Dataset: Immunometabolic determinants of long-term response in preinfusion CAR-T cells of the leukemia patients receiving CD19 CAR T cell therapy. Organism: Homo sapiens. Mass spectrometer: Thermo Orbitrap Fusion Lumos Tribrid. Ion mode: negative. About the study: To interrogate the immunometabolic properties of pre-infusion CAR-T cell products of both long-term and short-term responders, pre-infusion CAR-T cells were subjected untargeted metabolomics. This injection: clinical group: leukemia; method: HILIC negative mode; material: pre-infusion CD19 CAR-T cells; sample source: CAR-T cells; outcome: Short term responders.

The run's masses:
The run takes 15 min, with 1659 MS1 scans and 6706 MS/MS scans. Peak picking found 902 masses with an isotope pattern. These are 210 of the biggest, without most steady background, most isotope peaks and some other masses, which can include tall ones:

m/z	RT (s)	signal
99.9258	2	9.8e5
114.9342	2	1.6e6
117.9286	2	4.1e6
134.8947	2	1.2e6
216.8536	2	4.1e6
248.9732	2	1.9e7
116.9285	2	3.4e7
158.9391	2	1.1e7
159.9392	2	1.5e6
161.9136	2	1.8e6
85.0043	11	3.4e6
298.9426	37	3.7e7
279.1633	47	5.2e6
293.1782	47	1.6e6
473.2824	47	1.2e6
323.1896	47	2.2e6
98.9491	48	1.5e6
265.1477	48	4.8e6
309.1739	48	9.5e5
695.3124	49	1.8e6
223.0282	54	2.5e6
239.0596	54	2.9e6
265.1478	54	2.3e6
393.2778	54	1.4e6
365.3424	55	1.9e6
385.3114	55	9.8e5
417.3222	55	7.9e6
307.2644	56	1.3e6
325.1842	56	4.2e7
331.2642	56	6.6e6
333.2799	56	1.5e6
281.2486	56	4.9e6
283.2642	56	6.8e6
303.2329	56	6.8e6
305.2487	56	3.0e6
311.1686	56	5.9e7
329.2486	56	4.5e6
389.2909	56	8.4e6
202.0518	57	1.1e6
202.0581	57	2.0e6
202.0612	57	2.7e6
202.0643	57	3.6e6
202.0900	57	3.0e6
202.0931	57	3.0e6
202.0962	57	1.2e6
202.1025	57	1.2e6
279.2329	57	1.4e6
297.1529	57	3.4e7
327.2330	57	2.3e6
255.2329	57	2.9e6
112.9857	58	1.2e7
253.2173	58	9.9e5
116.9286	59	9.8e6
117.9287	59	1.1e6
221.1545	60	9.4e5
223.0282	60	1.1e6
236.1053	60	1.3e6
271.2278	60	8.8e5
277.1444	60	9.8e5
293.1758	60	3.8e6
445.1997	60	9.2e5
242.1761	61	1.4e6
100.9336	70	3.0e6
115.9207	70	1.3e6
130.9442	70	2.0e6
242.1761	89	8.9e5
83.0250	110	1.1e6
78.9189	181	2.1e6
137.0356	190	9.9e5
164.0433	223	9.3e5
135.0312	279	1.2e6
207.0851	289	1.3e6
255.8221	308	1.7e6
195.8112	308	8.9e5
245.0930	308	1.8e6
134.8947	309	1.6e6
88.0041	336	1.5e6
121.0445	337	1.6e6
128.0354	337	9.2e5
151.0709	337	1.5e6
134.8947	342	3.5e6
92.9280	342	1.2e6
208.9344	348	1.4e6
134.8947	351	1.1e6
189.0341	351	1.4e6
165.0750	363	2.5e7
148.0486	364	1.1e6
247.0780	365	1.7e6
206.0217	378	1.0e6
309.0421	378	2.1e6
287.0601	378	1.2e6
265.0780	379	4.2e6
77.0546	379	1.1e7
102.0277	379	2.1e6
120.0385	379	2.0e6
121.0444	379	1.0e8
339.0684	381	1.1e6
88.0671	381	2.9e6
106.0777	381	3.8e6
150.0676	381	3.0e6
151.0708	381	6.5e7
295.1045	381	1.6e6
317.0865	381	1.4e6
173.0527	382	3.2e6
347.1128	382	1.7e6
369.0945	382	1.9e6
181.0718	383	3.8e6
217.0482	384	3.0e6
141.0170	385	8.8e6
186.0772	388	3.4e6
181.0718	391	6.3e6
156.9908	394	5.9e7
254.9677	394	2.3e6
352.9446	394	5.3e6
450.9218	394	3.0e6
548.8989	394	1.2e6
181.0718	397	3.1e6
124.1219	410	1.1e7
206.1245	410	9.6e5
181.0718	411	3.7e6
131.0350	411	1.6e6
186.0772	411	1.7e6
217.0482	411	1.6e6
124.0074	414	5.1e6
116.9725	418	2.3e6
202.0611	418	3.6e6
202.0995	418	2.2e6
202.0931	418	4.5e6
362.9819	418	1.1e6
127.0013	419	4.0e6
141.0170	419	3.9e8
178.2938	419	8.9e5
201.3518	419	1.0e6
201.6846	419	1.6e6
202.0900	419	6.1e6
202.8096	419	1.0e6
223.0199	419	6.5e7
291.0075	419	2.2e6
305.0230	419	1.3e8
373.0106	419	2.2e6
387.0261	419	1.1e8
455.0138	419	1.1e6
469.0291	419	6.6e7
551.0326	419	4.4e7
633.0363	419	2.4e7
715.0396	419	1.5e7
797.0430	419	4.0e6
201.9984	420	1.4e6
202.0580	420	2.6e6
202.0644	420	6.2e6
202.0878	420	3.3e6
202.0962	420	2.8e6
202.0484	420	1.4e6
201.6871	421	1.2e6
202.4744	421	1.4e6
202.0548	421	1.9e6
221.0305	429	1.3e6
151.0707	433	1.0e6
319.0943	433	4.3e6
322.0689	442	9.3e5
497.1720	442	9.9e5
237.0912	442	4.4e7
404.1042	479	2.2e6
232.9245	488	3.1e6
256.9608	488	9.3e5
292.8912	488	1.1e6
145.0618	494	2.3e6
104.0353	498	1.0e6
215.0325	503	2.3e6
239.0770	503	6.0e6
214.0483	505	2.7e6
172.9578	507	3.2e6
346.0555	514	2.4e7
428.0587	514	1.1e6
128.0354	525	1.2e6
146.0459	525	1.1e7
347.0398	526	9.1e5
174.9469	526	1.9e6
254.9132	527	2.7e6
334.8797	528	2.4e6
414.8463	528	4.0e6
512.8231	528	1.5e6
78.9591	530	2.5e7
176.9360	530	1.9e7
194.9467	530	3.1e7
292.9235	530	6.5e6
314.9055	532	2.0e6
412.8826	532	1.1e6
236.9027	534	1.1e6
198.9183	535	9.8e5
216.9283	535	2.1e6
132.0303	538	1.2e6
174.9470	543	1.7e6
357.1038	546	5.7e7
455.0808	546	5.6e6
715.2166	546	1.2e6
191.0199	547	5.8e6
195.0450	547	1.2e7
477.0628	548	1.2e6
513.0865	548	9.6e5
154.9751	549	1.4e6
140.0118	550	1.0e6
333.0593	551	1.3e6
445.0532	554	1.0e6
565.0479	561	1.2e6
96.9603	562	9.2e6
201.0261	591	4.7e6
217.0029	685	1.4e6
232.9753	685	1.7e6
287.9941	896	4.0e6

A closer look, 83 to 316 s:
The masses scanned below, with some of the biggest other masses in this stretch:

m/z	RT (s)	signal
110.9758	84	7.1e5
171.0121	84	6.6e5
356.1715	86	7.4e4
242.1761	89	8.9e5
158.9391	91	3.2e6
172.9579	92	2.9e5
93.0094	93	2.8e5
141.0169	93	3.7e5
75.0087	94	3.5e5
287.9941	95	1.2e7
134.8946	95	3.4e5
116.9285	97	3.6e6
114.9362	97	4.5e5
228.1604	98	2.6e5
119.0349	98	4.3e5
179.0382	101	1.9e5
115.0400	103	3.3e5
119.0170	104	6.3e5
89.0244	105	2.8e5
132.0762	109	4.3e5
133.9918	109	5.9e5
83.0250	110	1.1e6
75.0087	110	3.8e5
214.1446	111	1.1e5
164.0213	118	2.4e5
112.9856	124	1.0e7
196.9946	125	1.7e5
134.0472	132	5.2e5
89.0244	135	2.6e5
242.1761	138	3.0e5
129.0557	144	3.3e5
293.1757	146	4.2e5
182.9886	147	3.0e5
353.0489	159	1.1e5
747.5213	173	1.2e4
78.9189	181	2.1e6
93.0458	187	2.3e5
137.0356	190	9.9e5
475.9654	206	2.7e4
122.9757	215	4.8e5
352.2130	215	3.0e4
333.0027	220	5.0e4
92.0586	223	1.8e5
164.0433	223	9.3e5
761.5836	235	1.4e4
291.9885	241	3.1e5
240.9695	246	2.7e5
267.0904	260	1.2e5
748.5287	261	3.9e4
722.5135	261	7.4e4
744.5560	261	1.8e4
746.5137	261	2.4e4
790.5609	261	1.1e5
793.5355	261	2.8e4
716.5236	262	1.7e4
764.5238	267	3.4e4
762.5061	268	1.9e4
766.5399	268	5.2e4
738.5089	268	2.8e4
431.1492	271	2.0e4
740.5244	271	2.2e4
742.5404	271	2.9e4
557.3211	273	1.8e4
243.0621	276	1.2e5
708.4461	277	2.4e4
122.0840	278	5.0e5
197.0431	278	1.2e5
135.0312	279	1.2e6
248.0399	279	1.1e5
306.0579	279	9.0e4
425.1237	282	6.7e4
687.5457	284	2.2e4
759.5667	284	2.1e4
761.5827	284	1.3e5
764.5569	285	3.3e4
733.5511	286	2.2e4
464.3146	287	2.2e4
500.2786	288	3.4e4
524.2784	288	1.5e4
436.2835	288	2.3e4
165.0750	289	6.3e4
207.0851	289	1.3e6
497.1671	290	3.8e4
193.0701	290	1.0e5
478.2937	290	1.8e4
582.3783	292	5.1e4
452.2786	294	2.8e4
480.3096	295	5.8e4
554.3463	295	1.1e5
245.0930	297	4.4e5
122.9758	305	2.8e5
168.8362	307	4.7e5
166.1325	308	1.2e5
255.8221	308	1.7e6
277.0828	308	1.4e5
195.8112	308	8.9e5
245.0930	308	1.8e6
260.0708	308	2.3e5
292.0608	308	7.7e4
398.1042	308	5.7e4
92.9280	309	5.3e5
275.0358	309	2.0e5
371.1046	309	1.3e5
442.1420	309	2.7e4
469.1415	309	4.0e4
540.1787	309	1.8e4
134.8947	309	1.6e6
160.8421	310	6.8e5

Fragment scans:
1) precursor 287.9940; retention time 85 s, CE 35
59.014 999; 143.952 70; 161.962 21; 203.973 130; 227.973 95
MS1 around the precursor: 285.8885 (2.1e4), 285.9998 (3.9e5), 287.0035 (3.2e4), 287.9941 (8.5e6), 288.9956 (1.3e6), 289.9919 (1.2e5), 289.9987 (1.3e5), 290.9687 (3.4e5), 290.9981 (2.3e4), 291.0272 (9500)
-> Fragments with one fitting formula: 59.014 C2H3O2-. Ranked ion formulas (unconfirmed): C8H8N3O5P2- 0.09. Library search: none.

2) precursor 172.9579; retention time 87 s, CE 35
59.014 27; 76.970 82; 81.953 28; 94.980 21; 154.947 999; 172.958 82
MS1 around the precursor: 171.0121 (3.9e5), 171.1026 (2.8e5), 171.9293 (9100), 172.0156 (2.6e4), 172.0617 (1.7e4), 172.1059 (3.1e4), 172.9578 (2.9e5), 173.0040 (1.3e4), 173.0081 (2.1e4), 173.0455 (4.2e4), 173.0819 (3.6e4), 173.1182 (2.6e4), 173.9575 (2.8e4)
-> Likely inorganic or metal-containing ion.

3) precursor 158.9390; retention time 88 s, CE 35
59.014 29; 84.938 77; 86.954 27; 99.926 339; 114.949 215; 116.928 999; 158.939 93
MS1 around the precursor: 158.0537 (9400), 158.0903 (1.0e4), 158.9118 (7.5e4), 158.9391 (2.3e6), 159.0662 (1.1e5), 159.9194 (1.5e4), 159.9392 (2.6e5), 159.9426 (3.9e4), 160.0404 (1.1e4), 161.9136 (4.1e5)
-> Likely inorganic or metal-containing ion.

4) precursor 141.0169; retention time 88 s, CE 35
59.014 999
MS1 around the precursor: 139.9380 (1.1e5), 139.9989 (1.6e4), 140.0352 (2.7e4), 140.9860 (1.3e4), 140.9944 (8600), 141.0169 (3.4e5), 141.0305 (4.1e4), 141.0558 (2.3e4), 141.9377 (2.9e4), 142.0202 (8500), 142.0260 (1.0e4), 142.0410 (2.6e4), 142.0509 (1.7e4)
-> C4H6NaO4-; most likely C4H8O4 as [M+Na-2H]-. No structure assigned. This ion alone may not settle the call.
Peak assignments:
  59.014: C2H3O2- loss of C2H3NaO2

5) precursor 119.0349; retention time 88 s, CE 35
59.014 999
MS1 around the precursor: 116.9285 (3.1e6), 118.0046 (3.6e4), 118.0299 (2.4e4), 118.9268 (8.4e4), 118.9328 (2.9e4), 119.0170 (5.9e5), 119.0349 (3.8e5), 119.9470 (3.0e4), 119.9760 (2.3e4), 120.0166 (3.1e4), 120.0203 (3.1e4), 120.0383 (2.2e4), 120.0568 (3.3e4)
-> The ion is C4H7O4-. The spectrum may be mixed.
Peak assignments:
  59.014: C2H3O2- loss of C2H4O2

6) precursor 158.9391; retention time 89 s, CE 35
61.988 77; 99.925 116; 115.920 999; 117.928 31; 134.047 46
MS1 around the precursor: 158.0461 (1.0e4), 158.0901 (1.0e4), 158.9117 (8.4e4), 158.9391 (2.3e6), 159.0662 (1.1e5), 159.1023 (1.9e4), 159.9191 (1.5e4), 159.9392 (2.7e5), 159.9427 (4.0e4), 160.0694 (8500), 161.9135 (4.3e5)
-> Likely inorganic or metal-containing ion.

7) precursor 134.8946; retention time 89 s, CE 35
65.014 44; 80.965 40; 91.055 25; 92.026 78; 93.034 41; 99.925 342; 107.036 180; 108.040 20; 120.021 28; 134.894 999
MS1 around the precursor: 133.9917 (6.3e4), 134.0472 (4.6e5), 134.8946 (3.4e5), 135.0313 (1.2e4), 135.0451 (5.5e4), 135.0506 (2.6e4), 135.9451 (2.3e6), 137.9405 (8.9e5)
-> No formula scored well. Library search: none.

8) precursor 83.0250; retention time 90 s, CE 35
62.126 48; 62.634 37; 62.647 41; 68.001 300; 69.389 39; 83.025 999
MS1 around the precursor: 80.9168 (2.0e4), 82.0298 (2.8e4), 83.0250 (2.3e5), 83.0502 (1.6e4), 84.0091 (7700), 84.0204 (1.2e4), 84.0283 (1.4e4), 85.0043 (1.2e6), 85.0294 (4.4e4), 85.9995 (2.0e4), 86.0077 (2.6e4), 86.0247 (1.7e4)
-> C3H3N2O-; most likely C3H4N2O as [M-H]-. No structure assigned. A better scan would help confirm this.
Peak assignments:
  68.001: C2N2O-•
  83.025: precursor
Possible structures for C3H4N2O [M-H]- (probability):
  0.31 1,3-Dihydroimidazol-2-one, O=c1[nH]cc[nH]1
  0.69 something else

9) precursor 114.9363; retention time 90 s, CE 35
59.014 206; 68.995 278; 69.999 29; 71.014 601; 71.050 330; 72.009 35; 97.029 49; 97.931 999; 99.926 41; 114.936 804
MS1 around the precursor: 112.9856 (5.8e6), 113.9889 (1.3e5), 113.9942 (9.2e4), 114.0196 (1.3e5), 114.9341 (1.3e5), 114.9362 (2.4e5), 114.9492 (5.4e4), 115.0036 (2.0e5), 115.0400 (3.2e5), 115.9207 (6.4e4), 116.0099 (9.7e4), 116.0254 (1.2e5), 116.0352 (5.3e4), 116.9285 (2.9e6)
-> No formula scored well. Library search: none. The spectrum may be mixed.

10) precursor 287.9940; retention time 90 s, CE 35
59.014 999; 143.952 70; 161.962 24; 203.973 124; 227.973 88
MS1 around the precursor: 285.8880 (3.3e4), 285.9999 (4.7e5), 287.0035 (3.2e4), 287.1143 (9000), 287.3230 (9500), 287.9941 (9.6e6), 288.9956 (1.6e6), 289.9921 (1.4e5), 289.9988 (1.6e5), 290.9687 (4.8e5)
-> Fragments with one fitting formula: 59.014 C2H3O2-. Ranked ion formulas (unconfirmed): C8H8N3O5P2- 0.17. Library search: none.

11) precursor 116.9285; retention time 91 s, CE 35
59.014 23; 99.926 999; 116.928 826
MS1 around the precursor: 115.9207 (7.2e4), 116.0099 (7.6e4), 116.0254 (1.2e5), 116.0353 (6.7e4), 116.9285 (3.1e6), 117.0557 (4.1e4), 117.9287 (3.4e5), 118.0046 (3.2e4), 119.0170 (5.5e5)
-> Likely inorganic or metal-containing ion. A better scan would help confirm this.

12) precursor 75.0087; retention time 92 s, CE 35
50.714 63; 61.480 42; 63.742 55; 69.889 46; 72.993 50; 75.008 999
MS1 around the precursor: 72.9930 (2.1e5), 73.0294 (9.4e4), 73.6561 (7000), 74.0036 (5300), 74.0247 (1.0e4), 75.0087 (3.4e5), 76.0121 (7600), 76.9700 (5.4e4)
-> The ion is C2H3O3-. A better scan would help confirm this.

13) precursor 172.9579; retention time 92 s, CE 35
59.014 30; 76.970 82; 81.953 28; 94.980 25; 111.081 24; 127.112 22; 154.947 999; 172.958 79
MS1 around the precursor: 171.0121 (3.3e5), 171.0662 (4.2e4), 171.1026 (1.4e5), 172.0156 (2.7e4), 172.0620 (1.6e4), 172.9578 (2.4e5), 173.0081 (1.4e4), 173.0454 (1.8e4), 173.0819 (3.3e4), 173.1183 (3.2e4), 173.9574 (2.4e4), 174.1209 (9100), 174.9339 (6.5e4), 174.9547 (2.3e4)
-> Likely inorganic or metal-containing ion.

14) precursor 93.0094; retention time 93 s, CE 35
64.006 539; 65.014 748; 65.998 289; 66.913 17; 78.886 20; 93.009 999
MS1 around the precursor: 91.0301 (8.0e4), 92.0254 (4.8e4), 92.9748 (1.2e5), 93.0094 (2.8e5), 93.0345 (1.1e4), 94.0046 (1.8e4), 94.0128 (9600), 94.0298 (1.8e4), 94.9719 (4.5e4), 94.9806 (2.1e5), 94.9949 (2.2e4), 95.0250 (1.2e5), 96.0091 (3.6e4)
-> Tentatively 2-(hydroxymethylidene)propanedinitrile, N#CC(C#N)=CO (C4H2N2O, [M-H]-).
Peak assignments:
  64.006: C3N2-•
  65.014: C3HN2- loss of CO
  65.998: C3NO- loss of HCN
  93.009: precursor
Possible structures for C4H2N2O [M-H]- (probability):
  0.52 2-(hydroxymethylidene)propanedinitrile, N#CC(C#N)=CO
  0.48 something else

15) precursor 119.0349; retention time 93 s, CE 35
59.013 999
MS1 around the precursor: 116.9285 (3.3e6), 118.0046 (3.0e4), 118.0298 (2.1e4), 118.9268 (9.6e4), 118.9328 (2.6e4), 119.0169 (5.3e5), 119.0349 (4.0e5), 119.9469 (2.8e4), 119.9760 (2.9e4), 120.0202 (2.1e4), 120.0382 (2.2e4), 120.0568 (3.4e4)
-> The ion is C4H7O4-. The spectrum may be mixed.
Peak assignments:
  59.013: C2H3O2- loss of C2H4O2

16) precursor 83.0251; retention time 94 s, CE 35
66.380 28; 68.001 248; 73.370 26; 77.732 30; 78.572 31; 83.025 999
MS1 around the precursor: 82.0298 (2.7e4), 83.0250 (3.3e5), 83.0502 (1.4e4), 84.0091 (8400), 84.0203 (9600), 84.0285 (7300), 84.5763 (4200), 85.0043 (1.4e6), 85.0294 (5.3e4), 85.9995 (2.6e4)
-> C3H3N2O-; most likely C3H4N2O as [M-H]-. No structure assigned. A better scan would help confirm this.
Peak assignments:
  68.001: C2N2O-•
  83.025: precursor
Possible structures for C3H4N2O [M-H]- (probability):
  0.10 1,3-Dihydroimidazol-2-one, O=c1[nH]cc[nH]1
  0.90 something else

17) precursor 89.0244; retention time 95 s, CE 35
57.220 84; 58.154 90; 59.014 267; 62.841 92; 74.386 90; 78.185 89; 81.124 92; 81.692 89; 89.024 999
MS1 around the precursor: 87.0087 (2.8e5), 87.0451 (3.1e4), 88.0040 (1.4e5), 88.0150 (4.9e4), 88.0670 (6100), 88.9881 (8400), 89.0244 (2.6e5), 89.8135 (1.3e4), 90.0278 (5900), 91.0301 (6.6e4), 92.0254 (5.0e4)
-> The ion is C3H5O3-. A better scan would help confirm this.

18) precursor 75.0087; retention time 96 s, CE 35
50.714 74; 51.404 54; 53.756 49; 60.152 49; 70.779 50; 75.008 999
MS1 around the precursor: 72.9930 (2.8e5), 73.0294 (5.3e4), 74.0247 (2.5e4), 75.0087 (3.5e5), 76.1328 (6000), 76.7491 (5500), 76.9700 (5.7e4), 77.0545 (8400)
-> The ion is C2H3O3-. A better scan would help confirm this.

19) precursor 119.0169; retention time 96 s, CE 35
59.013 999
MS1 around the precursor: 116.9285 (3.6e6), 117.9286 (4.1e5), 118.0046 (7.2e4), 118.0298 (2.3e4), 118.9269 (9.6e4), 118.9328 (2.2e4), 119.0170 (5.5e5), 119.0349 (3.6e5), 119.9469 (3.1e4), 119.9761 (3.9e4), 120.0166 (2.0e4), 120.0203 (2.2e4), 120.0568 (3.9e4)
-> C4H7O2S-; most likely C4H8O2S as [M-H]-. No structure assigned. A better scan would help confirm this.
Peak assignments:
  59.013: C2H3O2- loss of C2H4S
Possible structures for C4H8O2S [M-H]- (probability):
  0.25 3-(Methylthio)propionic acid, CSCCC(=O)O
  0.03 2-sulfanylethyl acetate, CC(=O)OCCS
  0.72 something else

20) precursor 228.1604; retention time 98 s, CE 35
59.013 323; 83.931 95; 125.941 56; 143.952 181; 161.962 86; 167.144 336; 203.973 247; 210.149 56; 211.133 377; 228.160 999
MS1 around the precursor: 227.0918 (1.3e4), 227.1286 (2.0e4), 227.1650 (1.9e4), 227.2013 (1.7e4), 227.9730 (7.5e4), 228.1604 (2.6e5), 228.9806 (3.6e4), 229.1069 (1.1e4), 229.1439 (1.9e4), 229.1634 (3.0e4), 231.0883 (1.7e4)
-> C12H22NO3-; most likely C12H23NO3 as [M-H]-. No structure assigned.
Peak assignments:
  59.013: C2H3O2- loss of C10H19NO
  167.144: C11H19O- loss of CH3NO2
  210.149: C12H20NO2- loss of H2O
  211.133: C12H19O3- loss of NH3
  228.160: precursor

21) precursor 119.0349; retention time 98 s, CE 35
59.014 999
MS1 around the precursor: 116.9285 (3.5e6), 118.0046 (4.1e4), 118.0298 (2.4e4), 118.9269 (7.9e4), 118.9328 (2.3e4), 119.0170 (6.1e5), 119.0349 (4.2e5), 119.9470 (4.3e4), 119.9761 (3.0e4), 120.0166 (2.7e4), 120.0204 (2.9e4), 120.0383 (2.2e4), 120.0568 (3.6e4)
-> The ion is C4H7O4-. The spectrum may be mixed.
Peak assignments:
  59.014: C2H3O2- loss of C2H4O2

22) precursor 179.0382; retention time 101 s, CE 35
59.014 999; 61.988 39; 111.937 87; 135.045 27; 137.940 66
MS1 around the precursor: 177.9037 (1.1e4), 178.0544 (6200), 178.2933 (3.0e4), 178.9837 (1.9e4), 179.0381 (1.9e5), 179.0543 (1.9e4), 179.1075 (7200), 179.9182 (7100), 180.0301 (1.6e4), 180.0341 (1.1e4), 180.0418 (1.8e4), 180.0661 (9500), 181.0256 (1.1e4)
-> Tentative composition C6H11O4S-.
Peak assignments:
  59.014: C2H3O2- loss of C4H8O2S

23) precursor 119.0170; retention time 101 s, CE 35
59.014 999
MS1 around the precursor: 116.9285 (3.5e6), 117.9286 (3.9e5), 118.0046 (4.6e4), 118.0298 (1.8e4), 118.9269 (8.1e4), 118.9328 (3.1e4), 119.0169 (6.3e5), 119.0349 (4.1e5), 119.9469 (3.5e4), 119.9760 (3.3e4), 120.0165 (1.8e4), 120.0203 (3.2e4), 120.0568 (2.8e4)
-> C4H7O2S-; most likely C4H8O2S as [M-H]-. No structure assigned.
Peak assignments:
  59.014: C2H3O2- loss of C2H4S
Possible structures for C4H8O2S [M-H]- (probability):
  0.21 3-(Methylthio)propionic acid, CSCCC(=O)O
  0.03 2-sulfanylethyl acetate, CC(=O)OCCS
  0.76 something else

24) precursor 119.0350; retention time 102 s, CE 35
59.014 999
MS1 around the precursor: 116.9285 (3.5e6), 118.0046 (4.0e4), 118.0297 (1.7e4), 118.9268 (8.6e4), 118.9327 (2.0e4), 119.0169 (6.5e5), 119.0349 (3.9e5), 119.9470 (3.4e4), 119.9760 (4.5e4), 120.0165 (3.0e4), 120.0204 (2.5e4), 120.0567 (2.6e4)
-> The ion is C4H7O4-. The spectrum may be mixed.
Peak assignments:
  59.014: C2H3O2- loss of C2H4O2

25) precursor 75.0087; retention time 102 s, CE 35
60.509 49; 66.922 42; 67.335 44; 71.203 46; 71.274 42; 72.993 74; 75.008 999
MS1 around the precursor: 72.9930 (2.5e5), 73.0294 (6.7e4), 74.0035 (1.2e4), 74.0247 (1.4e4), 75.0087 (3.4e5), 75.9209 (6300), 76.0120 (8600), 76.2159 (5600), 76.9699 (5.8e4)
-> The ion is C2H3O3-. A better scan would help confirm this.

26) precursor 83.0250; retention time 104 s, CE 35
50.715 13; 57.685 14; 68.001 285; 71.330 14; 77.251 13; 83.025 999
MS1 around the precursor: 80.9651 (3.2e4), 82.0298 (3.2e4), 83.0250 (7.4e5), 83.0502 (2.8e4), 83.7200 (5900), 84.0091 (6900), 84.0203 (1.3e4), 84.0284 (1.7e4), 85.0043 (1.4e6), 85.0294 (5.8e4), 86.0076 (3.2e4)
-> C3H3N2O-; most likely C3H4N2O as [M-H]-. No structure assigned. A better scan would help confirm this.
Peak assignments:
  68.001: C2N2O-•
  83.025: precursor
Possible structures for C3H4N2O [M-H]- (probability):
  0.13 1,3-Dihydroimidazol-2-one, O=c1[nH]cc[nH]1
  0.87 something else

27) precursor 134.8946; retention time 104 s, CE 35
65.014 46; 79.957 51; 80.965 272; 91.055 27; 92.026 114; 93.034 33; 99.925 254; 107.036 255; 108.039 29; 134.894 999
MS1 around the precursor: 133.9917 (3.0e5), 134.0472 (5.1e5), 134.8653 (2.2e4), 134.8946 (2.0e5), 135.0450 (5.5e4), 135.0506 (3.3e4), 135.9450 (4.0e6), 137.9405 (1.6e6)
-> No formula scored well. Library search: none.

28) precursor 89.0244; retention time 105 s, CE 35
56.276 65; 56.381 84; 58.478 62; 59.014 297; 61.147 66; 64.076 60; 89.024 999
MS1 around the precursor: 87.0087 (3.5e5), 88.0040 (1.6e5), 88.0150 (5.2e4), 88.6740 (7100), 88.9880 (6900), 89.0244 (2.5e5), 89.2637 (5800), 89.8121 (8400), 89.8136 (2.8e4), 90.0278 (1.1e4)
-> The ion is C3H5O3-. A better scan would help confirm this.

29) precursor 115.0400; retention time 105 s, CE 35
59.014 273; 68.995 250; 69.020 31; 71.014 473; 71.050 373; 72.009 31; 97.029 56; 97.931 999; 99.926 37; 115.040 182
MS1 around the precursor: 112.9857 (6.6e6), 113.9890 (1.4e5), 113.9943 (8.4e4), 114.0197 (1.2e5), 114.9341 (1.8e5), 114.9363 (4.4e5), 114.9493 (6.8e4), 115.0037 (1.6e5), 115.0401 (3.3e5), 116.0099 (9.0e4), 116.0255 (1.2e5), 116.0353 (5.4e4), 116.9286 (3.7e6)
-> The ion is C5H7O3-. The spectrum may be mixed.

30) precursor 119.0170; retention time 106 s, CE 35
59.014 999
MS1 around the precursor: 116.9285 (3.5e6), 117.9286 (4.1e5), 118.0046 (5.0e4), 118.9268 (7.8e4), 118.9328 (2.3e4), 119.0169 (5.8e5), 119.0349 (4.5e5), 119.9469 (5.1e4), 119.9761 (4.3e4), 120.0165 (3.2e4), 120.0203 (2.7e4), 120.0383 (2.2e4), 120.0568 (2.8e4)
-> C4H7O2S-; most likely C4H8O2S as [M-H]-. No structure assigned. The spectrum may be mixed.
Peak assignments:
  59.014: C2H3O2- loss of C2H4S
Possible structures for C4H8O2S [M-H]- (probability):
  0.21 3-(Methylthio)propionic acid, CSCCC(=O)O
  0.03 2-sulfanylethyl acetate, CC(=O)OCCS
  0.76 something else

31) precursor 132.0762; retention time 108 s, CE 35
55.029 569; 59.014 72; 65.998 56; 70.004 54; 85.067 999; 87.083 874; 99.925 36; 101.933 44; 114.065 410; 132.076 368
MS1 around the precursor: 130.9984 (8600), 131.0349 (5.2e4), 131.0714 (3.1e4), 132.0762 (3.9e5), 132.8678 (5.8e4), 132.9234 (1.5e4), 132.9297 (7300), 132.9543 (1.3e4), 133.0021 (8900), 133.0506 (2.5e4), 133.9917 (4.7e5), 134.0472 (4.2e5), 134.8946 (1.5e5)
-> Precursor loses H2O to 114.065. Fragments with one fitting formula: 59.014 C2H3O2-. No formula scored well. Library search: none.

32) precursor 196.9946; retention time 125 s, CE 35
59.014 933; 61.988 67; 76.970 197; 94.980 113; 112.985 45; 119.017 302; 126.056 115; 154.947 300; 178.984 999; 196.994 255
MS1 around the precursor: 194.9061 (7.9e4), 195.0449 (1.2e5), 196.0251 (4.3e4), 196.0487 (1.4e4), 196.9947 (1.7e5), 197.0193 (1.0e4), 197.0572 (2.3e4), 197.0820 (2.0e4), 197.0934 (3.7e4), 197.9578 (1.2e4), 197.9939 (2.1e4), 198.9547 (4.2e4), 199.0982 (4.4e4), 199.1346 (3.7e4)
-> Precursor loses H2O to 178.984, C3H6 to 154.947. Ranked ion formulas (unconfirmed): C5H9O4S2- 0.78. If right, neutral C5H10O4S2, [M-H]-. Under C5H9O4S2-: fragments: 178.984 C5H7O3S2-, 154.947 C2H3O4S2-, 119.017 C4H7O2S-, 94.980 CH3O3S-, 76.970 CHO2S-, 59.014 C2H3O2-. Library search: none.

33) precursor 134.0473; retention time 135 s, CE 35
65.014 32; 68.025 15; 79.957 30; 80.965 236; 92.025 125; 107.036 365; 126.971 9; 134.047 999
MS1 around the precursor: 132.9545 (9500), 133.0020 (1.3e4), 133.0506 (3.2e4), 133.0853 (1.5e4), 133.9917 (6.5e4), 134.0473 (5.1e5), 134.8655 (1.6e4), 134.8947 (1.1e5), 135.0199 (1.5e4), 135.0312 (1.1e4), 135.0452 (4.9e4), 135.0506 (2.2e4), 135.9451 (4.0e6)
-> [M-H]- of C5H5N5: Adenine, Nc1nc[nH]c2ncnc1-2.
Peak assignments:
  65.014: C3HN2- loss of C2H3N3
  92.025: C4H2N3- loss of CH2N2
  107.036: C4H3N4- loss of HCN
  134.047: precursor
Possible structures for C5H5N5 [M-H]- (probability):
  0.90 Adenine, Nc1nc[nH]c2ncnc1-2
  0.10 something else

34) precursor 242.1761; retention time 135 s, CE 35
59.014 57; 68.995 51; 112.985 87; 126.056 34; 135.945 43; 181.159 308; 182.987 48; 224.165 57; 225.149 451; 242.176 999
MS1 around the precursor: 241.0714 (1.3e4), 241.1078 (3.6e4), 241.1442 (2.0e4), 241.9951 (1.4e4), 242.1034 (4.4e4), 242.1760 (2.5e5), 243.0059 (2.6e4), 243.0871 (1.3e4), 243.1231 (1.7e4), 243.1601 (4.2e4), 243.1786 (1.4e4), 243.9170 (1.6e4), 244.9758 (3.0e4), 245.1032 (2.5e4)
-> C13H24NO3-; most likely C13H25NO3 as [M-H]-. No structure assigned. Likely class: Fatty Acyls.
Peak assignments:
  59.014: C2H3O2- loss of C11H21NO
  126.056: C6H8NO2- loss of C7H16O
  181.159: C12H21O- loss of CH3NO2
  224.165: C13H22NO2- loss of H2O
  225.149: C13H21O3- loss of NH3
  242.176: precursor
Possible structures for C13H25NO3 [M-H]- (probability):
  0.18 13-amino-13-oxotridecanoic acid, NC(=O)CCCCCCCCCCCC(=O)O (in silico)
  0.82 something else

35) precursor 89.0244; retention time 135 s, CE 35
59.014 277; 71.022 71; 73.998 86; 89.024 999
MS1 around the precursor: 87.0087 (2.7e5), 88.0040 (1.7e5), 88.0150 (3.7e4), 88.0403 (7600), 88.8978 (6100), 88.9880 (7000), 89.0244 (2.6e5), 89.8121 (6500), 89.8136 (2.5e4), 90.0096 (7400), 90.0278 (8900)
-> C3H5O3-; most likely C3H6O3 as [M-H]-. No structure assigned.
Peak assignments:
  59.014: C2H3O2- loss of CH2O
  89.024: precursor
Possible structures for C3H6O3 [M-H]- (probability):
  0.37 Methoxyacetic acid, COCC(=O)O
  0.19 3-hydroxypropionic acid, O=C(O)CCO
  0.08 3-(hydroxymethyl)oxiran-2-ol, OCC1OC1O
  0.04 1-(hydroxymethoxy)ethenol, C=C(O)OCO
  0.32 something else

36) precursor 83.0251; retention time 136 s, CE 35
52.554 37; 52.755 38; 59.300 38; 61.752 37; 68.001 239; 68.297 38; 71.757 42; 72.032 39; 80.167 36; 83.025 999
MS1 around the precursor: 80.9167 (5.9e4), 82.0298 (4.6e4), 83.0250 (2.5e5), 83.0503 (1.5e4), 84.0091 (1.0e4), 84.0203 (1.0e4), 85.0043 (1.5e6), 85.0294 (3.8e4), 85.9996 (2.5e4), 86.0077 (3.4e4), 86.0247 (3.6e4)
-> The ion is C3H3N2O-. A better scan would help confirm this.

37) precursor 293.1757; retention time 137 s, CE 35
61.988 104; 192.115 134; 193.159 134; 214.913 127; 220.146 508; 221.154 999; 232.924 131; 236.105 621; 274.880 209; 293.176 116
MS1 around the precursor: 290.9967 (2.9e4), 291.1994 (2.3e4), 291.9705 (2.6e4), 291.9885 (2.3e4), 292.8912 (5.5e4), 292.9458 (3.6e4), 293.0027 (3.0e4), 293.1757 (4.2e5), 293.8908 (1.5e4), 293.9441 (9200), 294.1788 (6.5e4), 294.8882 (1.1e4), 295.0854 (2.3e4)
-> The ion is C17H25O4-.
Peak assignments:
  192.115: C12H16O2-•
  193.159: C13H21O- loss of C4H4O3
  220.146: C14H20O2-•
  221.154: C14H21O2- loss of C3H4O2
  236.105: C13H16O4-•
  293.176: precursor

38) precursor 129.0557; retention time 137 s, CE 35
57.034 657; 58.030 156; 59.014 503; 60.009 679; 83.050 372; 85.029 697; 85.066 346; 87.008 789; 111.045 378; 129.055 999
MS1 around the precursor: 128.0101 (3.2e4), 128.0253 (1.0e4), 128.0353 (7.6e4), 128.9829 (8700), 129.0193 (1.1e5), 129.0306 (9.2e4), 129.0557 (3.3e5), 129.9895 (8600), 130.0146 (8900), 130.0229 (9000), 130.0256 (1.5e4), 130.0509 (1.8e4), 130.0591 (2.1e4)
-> The ion is C6H9O3-.
Peak assignments:
  57.034: C3H5O- loss of C3H4O2
  59.014: C2H3O2- loss of C4H6O
  83.050: C5H7O- loss of CH2O2
  85.029: C4H5O2- loss of C2H4O
  85.066: C5H9O- loss of CO2
  87.008: C3H3O3- loss of C3H6
  111.045: C6H7O2- loss of H2O
  129.055: precursor

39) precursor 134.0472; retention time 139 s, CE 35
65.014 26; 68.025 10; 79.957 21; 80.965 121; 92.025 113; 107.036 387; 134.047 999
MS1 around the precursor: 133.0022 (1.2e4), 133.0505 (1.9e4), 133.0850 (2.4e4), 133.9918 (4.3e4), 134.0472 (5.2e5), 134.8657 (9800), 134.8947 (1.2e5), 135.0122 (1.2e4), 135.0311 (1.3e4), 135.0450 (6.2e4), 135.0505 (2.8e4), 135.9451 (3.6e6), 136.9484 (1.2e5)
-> [M-H]- of C5H5N5: Adenine, Nc1nc[nH]c2ncnc1-2.
Peak assignments:
  65.014: C3HN2- loss of C2H3N3
  92.025: C4H2N3- loss of CH2N2
  107.036: C4H3N4- loss of HCN
  134.047: precursor
Possible structures for C5H5N5 [M-H]- (probability):
  0.92 Adenine, Nc1nc[nH]c2ncnc1-2
  0.08 something else

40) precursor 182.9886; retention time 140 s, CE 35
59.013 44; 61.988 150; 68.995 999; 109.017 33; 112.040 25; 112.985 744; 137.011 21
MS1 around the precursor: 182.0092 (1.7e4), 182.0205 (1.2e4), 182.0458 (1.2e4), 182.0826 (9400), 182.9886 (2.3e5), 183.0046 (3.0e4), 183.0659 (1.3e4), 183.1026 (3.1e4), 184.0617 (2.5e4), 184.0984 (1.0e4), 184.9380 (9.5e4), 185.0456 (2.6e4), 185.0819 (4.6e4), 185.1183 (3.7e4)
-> The ion is C3HF6O2-. Likely class: Organooxygen compounds.
Peak assignments:
  68.995: CF3- loss of C2HF3O2
  112.985: C2F3O2- loss of CHF3

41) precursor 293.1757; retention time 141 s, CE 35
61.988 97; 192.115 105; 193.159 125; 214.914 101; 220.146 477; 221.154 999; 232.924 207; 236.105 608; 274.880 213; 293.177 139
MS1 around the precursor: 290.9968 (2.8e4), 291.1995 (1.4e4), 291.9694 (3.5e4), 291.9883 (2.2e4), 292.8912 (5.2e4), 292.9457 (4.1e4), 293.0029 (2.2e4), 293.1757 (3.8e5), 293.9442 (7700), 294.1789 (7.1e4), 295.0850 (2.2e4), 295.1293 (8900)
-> C17H25O4-; most likely C17H26O4 as [M-H]-. No structure assigned.
Peak assignments:
  192.115: C12H16O2-•
  193.159: C13H21O- loss of C4H4O3
  220.146: C14H20O2-•
  221.154: C14H21O2- loss of C3H4O2
  236.105: C13H16O4-•
  293.177: precursor
Possible structures for C17H26O4 [M-H]- (probability):
  0.30 CC(C)(C)C1=CC(O)(CCC(=O)O)C=C(C(C)(C)C)C1=O
  0.04 2-(3,5-ditert-butyl-4-hydroxyphenoxy)propanoic acid, CC(Oc1cc(C(C)(C)C)c(O)c(C(C)(C)C)c1)C(=O)O
  0.03 CCOC(=O)C1=CC(O)(C(C)(C)C)C(=O)C(C(C)(C)C)=C1
  0.63 something else

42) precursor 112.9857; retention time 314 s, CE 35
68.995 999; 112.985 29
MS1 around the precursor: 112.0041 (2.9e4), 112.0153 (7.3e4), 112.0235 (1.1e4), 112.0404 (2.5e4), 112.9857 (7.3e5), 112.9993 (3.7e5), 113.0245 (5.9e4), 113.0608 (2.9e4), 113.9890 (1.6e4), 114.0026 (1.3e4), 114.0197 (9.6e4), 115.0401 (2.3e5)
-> Tentatively Trifluoroacetic acid, O=C(O)C(F)(F)F (C2HF3O2, [M-H]-). Likely class: Carboxylic acids and derivatives. A better scan would help confirm this.
Peak assignments:
  68.995: CF3- loss of CO2
  112.985: precursor
Possible structures for C2HF3O2 [M-H]- (probability):
  0.54 Trifluoroacetic acid, O=C(O)C(F)(F)F
  0.10 2,2-difluoro-2-hydroxyacetyl fluoride, O=C(F)C(O)(F)F
  0.04 difluoromethyl carbonofluoridate, O=C(F)OC(F)F
  0.32 something else

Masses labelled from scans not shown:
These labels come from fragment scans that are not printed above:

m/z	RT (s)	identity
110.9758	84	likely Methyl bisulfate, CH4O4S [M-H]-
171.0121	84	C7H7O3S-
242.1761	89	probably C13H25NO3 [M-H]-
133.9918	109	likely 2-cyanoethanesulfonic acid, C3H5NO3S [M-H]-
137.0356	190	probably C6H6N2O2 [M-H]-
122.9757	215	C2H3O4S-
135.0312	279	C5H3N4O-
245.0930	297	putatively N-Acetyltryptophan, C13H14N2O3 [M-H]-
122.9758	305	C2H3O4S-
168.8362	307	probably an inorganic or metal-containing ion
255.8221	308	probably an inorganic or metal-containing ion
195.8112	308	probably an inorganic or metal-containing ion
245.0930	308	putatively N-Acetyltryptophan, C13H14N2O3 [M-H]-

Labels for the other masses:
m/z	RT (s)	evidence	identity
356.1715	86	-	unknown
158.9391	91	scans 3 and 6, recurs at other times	probably an inorganic or metal-containing ion (perhaps background, or a peak's tail)
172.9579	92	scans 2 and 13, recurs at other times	probably an inorganic or metal-containing ion (perhaps background, or a peak's tail)
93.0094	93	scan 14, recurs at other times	tentatively 2-(hydroxymethylidene)propanedinitrile, C4H2N2O [M-H]- (perhaps background, or a peak's tail)
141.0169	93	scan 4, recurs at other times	probably C4H8O4 [M+Na-2H]- (perhaps background, or a peak's tail)
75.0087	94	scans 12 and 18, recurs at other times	probably C2H3O3- (perhaps background, or a peak's tail)
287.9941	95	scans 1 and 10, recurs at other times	unknown (perhaps background, or a peak's tail)
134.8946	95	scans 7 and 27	unknown
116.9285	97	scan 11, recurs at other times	probably an inorganic or metal-containing ion (perhaps background, or a peak's tail)
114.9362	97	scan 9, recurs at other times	unknown (perhaps background, or a peak's tail)
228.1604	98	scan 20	probably C12H23NO3 [M-H]-
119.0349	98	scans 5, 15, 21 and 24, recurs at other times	C4H7O4- (the spectrum may be mixed) (perhaps background, or a peak's tail)
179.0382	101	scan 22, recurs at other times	tentatively C6H11O4S- (perhaps background, or a peak's tail)
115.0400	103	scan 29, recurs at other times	probably C5H7O3- (the spectrum may be mixed) (perhaps background, or a peak's tail)
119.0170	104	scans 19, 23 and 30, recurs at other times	probably C4H8O2S [M-H]- (perhaps background, or a peak's tail)
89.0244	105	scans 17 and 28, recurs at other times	probably C3H5O3- (perhaps background, or a peak's tail)
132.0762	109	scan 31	unknown
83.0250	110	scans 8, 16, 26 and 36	probably C3H4N2O [M-H]-
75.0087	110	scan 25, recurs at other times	probably C2H3O3- (perhaps background, or a peak's tail)
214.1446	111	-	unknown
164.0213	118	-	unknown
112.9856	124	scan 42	tentatively Trifluoroacetic acid, C2HF3O2 [M-H]-, usually a lab contaminant
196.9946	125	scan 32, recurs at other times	unknown (perhaps background, or a peak's tail)
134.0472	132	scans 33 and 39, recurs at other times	Adenine, C5H5N5 [M-H]- (perhaps background, or a peak's tail)
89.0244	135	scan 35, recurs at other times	probably C3H6O3 [M-H]- (perhaps background, or a peak's tail)
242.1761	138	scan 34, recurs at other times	probably C13H25NO3 [M-H]- (perhaps background, or a peak's tail)
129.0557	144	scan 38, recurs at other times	C6H9O3- (perhaps background, or a peak's tail)
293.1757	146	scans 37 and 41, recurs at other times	probably C17H26O4 [M-H]- (perhaps background, or a peak's tail)
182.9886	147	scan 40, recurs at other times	C3HF6O2- (perhaps background, or a peak's tail)
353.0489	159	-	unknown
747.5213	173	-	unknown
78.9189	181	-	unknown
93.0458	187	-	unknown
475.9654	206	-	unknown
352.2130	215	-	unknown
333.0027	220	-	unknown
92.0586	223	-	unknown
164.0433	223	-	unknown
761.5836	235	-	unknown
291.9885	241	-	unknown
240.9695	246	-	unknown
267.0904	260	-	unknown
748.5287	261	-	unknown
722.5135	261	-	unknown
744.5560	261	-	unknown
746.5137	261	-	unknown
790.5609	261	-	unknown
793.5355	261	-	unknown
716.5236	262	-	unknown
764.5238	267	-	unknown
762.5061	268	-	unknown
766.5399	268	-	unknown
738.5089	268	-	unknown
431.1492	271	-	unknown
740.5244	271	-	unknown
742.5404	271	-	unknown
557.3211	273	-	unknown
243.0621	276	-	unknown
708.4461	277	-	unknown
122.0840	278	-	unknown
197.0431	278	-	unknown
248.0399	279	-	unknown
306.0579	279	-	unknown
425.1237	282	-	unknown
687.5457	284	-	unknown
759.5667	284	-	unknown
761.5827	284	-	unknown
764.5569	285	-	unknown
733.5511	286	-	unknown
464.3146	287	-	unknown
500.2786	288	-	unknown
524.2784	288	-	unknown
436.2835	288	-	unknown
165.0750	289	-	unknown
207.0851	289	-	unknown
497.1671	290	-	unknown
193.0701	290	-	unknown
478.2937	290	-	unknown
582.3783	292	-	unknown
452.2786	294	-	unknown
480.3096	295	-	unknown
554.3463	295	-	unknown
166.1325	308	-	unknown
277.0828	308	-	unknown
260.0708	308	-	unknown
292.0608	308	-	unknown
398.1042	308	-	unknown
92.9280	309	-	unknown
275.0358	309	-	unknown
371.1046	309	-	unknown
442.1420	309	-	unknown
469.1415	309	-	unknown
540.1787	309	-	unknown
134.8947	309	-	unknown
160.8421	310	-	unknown